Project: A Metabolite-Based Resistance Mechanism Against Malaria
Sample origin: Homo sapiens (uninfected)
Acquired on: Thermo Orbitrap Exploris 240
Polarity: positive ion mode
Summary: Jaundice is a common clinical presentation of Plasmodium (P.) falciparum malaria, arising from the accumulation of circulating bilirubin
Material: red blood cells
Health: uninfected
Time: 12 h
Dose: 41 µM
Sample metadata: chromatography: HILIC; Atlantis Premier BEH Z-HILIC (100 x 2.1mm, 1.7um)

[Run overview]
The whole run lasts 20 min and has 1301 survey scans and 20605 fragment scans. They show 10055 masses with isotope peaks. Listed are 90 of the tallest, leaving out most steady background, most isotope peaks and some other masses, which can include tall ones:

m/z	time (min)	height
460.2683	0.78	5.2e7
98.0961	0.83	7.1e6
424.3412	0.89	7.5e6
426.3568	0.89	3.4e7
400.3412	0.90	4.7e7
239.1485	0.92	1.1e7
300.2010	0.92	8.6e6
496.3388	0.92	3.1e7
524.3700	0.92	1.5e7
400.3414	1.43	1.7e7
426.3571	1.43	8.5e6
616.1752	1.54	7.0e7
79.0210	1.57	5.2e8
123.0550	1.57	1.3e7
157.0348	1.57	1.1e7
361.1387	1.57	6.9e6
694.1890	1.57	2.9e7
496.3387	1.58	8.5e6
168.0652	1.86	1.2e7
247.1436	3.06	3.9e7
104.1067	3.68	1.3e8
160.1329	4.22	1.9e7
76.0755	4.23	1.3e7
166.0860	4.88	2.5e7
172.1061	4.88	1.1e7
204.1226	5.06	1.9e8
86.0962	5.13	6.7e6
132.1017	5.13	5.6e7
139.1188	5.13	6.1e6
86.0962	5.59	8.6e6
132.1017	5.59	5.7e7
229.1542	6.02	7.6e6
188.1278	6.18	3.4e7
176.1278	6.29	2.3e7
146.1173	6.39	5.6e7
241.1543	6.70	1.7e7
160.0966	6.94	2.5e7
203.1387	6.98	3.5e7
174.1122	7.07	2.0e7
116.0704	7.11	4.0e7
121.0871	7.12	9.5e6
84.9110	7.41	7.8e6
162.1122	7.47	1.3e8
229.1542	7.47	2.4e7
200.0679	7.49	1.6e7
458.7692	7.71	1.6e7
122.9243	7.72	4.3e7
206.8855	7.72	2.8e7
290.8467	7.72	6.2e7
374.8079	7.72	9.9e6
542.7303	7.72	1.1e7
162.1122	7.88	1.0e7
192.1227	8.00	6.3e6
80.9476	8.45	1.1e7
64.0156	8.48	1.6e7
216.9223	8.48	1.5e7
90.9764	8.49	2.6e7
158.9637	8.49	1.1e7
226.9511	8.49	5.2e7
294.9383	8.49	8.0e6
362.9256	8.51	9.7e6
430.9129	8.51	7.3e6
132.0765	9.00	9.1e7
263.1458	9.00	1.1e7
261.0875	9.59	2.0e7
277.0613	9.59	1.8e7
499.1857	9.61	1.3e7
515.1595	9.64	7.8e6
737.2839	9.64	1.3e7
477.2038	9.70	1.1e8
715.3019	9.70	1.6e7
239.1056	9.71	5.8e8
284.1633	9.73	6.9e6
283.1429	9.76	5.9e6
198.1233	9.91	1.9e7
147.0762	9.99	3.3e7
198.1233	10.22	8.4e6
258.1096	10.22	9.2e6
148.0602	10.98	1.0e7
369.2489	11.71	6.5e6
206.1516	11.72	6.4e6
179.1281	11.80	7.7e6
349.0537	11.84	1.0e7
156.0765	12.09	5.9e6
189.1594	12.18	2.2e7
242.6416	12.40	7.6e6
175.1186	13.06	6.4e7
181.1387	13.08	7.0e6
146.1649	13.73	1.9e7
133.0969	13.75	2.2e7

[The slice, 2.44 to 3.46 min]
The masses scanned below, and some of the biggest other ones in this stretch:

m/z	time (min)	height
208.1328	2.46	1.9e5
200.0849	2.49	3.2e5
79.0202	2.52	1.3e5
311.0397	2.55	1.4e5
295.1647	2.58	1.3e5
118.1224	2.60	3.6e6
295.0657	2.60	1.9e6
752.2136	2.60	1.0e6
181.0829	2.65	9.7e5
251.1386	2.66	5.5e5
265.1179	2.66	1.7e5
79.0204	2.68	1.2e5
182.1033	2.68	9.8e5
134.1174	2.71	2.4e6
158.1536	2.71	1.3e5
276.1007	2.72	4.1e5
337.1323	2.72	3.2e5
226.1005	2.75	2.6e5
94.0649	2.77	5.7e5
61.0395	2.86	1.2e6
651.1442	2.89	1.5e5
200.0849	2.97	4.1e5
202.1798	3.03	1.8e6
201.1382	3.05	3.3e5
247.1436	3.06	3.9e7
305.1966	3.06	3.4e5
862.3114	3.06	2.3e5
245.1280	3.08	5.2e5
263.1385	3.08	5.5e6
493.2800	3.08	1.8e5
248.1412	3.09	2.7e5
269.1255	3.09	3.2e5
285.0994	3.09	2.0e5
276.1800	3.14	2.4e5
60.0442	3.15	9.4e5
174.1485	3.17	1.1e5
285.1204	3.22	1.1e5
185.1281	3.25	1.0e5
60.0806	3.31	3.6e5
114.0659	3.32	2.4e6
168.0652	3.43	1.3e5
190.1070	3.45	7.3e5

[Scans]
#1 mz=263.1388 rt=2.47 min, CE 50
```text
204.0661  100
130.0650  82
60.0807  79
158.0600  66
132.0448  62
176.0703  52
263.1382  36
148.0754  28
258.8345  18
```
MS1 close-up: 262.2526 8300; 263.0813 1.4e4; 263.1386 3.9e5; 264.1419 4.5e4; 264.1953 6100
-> The ion is C14H19N2O3+. (p = 1.00).
Peak formulas, by exact mass: 60.0807 C3H10N+; 130.0650 C9H8N+; 132.0448 C8H6NO+; 148.0754 C9H10NO+; 158.0600 C10H8NO+; 176.0703 C10H10NO2+ (C4H9NO lost); 204.0661 C11H10NO3+ (C3H9N lost); 263.1382 C14H19N2O3+ (precursor)

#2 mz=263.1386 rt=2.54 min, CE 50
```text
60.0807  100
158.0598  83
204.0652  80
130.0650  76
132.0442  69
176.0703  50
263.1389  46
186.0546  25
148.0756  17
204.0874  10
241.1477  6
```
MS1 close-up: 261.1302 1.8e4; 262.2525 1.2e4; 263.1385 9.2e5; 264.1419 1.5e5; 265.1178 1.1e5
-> The ion is C14H19N2O3+. (p = 1.00).
Peak formulas, by exact mass: 60.0807 C3H10N+; 130.0650 C9H8N+; 132.0442 C8H6NO+; 148.0756 C9H10NO+; 158.0598 C10H8NO+; 176.0703 C10H10NO2+ (C4H9NO lost); 186.0546 C11H8NO2+; 204.0652 C11H10NO3+ (C3H9N lost); 263.1389 C14H19N2O3+ (precursor)

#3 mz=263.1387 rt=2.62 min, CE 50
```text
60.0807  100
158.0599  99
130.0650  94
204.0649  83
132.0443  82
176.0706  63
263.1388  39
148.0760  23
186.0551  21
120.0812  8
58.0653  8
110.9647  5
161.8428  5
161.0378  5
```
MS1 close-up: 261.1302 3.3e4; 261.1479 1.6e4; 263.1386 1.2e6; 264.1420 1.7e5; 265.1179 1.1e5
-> The ion is C14H19N2O3+. (p = 1.00).
Peak formulas, by exact mass: 58.0653 C3H8N+; 60.0807 C3H10N+; 120.0812 C8H10N+; 130.0650 C9H8N+; 132.0443 C8H6NO+; 148.0760 C9H10NO+; 158.0599 C10H8NO+; 176.0706 C10H10NO2+ (C4H9NO lost); 186.0551 C11H8NO2+; 204.0649 C11H10NO3+ (C3H9N lost); 263.1388 C14H19N2O3+ (precursor)

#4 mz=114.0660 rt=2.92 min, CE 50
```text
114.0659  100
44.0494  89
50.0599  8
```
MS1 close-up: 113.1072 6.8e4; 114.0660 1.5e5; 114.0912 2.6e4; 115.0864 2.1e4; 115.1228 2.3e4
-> C4H8N3O+; most likely C4H7N3O as [M+H]+. No structure assigned. This scan alone may not settle the call. (p = 0.78).
Ranked candidates for C4H7N3O [M+H]+: Creatinine, CN1CC(=O)NC1=N (0.33); none of these (0.67)
Peak formulas, by exact mass: 44.0494 C2H6N+ (C2H2N2O lost); 114.0659 C4H8N3O+ (precursor)

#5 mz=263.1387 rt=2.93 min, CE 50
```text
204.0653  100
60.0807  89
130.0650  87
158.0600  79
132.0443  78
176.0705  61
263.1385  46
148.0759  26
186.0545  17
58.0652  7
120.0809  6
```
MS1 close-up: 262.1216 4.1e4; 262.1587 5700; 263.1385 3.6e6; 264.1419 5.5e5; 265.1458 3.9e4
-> The ion is C14H19N2O3+. (p = 1.00).
Peak formulas, by exact mass: 58.0652 C3H8N+; 60.0807 C3H10N+; 120.0809 C8H10N+; 130.0650 C9H8N+; 132.0443 C8H6NO+; 148.0759 C9H10NO+; 158.0600 C10H8NO+; 176.0705 C10H10NO2+ (C4H9NO lost); 186.0545 C11H8NO2+; 204.0653 C11H10NO3+ (C3H9N lost); 263.1385 C14H19N2O3+ (precursor)

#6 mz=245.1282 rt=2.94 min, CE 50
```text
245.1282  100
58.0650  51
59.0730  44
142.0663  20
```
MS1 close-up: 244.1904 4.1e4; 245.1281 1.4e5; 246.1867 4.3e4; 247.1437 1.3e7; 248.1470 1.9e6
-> The ion is C14H17N2O2+. (p = 0.99).
Peak formulas, by exact mass: 58.0650 C3H8N+; 245.1282 C14H17N2O2+ (precursor)

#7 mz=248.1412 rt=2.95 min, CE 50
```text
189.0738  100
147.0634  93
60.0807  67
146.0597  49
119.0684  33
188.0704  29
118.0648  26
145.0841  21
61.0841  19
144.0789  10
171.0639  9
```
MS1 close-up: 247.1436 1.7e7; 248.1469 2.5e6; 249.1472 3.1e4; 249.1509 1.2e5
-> Low-mass fragments fit 118.0648 C8H8N+, 60.0807 C3H10N+. No confident formula. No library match. The spectrum may be mixed.

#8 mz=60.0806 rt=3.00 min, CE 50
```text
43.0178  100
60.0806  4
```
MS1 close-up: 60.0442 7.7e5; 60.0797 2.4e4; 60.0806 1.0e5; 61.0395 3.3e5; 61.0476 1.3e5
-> Best ion formula, uncertain: C3H10N+. The spectrum may be mixed.

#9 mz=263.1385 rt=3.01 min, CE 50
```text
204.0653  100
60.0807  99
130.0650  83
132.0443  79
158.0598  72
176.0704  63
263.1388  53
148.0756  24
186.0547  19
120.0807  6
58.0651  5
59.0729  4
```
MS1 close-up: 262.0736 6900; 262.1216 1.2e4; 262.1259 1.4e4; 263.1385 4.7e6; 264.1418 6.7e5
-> The ion is C14H19N2O3+. (p = 1.00).
Peak formulas, by exact mass: 58.0651 C3H8N+; 60.0807 C3H10N+; 120.0807 C8H10N+; 130.0650 C9H8N+; 132.0443 C8H6NO+; 148.0756 C9H10NO+; 158.0598 C10H8NO+; 176.0704 C10H10NO2+ (C4H9NO lost); 186.0547 C11H8NO2+; 204.0653 C11H10NO3+ (C3H9N lost); 263.1388 C14H19N2O3+ (precursor)

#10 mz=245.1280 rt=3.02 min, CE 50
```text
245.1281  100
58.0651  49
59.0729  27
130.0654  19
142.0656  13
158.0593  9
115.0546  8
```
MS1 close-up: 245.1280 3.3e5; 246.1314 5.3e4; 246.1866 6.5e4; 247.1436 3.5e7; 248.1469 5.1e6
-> The ion is C14H17N2O2+. (p = 1.00).
Peak formulas, by exact mass: 58.0651 C3H8N+; 115.0546 C9H7+; 130.0654 C9H8N+; 142.0656 C10H8N+; 158.0593 C10H8NO+ (C4H9NO lost); 245.1281 C14H17N2O2+ (precursor)

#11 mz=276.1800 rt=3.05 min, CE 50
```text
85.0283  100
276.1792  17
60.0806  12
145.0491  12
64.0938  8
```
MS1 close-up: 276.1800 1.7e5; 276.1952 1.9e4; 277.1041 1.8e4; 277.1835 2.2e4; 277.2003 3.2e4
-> The ion is C13H26NO5+. (p = 1.00). Likely class: Fatty Acyls.
Peak formulas, by exact mass: 60.0806 C3H10N+; 85.0283 C4H5O2+; 145.0491 C6H9O4+; 276.1792 C13H26NO5+ (precursor)

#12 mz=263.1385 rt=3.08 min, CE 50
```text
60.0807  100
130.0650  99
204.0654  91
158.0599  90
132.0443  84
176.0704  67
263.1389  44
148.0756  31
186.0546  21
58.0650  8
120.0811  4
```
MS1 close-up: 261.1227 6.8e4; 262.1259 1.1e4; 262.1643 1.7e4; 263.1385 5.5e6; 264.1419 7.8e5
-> The ion is C14H19N2O3+. (p = 1.00).
Peak formulas, by exact mass: 58.0650 C3H8N+; 60.0807 C3H10N+; 120.0811 C8H10N+; 130.0650 C9H8N+; 132.0443 C8H6NO+; 148.0756 C9H10NO+; 158.0599 C10H8NO+; 176.0704 C10H10NO2+ (C4H9NO lost); 186.0546 C11H8NO2+; 204.0654 C11H10NO3+ (C3H9N lost); 263.1389 C14H19N2O3+ (precursor)

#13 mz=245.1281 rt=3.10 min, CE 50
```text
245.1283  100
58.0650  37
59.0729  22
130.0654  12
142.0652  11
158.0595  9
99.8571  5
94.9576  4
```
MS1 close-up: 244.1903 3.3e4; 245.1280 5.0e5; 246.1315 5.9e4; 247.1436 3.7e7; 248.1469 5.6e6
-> The ion is C14H17N2O2+. (p = 1.00).
Peak formulas, by exact mass: 58.0650 C3H8N+; 130.0654 C9H8N+; 142.0652 C10H8N+; 158.0595 C10H8NO+ (C4H9NO lost); 245.1283 C14H17N2O2+ (precursor)

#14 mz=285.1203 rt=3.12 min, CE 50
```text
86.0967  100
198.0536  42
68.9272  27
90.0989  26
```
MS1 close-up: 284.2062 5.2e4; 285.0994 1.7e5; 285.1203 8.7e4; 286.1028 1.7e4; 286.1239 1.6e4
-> The ion is C14H18N2NaO3+. This ion alone may not settle the call. (p = 0.98).
Peak formulas, by exact mass: 86.0967 C5H12N+

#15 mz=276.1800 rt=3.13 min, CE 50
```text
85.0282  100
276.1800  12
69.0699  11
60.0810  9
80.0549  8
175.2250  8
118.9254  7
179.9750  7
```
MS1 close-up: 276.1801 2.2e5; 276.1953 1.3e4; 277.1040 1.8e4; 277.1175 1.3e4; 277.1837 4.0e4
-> Level 3: CAR 6:0;O | C13H25NO5 | [M+H]+.
Peak formulas, by exact mass: 60.0810 C3H10N+; 69.0699 C5H9+; 85.0282 C4H5O2+; 276.1800 C13H26NO5+ (precursor)

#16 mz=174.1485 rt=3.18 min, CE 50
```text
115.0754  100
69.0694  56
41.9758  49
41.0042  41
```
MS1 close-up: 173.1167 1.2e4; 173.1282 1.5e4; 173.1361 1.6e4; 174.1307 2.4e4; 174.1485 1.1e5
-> The ion is C9H20NO2+. (p = 1.00).
Peak formulas, by exact mass: 69.0694 C5H9+; 115.0754 C6H11O2+ (C3H9N lost)

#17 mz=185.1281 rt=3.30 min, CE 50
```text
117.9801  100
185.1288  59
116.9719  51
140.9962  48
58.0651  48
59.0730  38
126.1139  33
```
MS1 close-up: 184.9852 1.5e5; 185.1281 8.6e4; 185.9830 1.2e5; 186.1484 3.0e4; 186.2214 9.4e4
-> Best ion formula, uncertain: C9H17N2O2+. Some main peaks are unassigned, so the spectrum may be mixed. The spectrum may be mixed.

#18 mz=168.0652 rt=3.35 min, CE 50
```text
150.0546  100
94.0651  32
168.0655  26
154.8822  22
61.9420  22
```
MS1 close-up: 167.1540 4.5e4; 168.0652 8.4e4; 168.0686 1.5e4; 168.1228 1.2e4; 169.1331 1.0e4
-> C8H10NO3+; most likely C8H9NO3 as [M+H]+. No structure assigned. (p = 0.93).
Ranked candidates for C8H9NO3 [M+H]+: 2-Amino-3-methoxybenzoic acid, COc1cccc(C(=O)O)c1N (0.37); Pyridoxal, Cc1ncc(CO)c(C=O)c1O (0.06); 8-hydroxy-3-oxo-6,7-dihydro-5H-pyrrolizine-2-carbaldehyde, O=CC1=CC2(O)CCCN2C1=O (0.04); 4-amino-2-methoxybenzoic acid, COc1cc(N)ccc1C(=O)O (0.04); none of these (0.49)
Peak formulas, by exact mass: 94.0651 C6H8N+ (C2H2O3 lost); 150.0546 C8H8NO2+ (H2O lost); 168.0655 C8H10NO3+ (precursor)

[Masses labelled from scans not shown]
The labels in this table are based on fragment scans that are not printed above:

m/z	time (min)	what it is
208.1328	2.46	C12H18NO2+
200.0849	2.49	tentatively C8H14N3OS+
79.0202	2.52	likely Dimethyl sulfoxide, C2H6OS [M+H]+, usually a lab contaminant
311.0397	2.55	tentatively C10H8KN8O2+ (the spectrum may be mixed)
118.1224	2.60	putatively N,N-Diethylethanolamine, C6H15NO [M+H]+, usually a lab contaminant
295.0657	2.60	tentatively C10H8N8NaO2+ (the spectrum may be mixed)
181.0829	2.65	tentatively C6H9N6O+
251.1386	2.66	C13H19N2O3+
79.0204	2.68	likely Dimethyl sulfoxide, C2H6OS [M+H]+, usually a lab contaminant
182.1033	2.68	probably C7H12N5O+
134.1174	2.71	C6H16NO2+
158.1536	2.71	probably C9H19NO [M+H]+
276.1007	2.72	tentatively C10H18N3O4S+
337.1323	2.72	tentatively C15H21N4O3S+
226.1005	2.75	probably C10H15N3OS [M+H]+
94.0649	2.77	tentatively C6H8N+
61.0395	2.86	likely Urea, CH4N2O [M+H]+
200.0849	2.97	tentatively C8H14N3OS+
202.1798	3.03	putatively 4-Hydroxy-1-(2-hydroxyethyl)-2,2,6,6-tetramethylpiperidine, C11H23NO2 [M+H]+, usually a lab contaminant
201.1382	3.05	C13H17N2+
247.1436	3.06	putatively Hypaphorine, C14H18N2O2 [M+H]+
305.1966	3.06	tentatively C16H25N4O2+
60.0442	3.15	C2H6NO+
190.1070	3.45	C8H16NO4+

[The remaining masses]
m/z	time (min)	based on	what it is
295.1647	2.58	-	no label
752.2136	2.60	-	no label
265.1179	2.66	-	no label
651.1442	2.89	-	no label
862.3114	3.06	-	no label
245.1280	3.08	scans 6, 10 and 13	C14H17N2O2+
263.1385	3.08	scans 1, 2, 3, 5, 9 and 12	C14H19N2O3+
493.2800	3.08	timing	probably [2M+H]+ of the molecule that gives 247.1436 (putatively Hypaphorine)
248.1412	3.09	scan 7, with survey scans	probably an isotope peak of 247.1436
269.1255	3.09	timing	probably [M+Na]+ of the molecule that gives 247.1436 (putatively Hypaphorine)
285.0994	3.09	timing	probably [M+K]+ of the molecule that gives 247.1436 (putatively Hypaphorine)
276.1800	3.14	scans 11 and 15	CAR 6:0;O, C13H25NO5 [M+H]+
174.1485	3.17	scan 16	C9H20NO2+
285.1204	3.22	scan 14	probably C14H18N2NaO3+
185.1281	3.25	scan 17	tentatively C9H17N2O2+ (the spectrum may be mixed)
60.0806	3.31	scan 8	tentatively C3H10N+ (the spectrum may be mixed)
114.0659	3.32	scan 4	probably C4H7N3O [M+H]+
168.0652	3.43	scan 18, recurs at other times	probably C8H9NO3 [M+H]+ (perhaps background, or a peak's tail)

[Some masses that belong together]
- At 3.06 min, 4 masses probably come from one molecule, putatively Hypaphorine (C14H18N2O2): 247.1436 [M+H]+, 269.1255 [M+Na]+, 285.0994 [M+K]+ and 493.2800 [2M+H]+.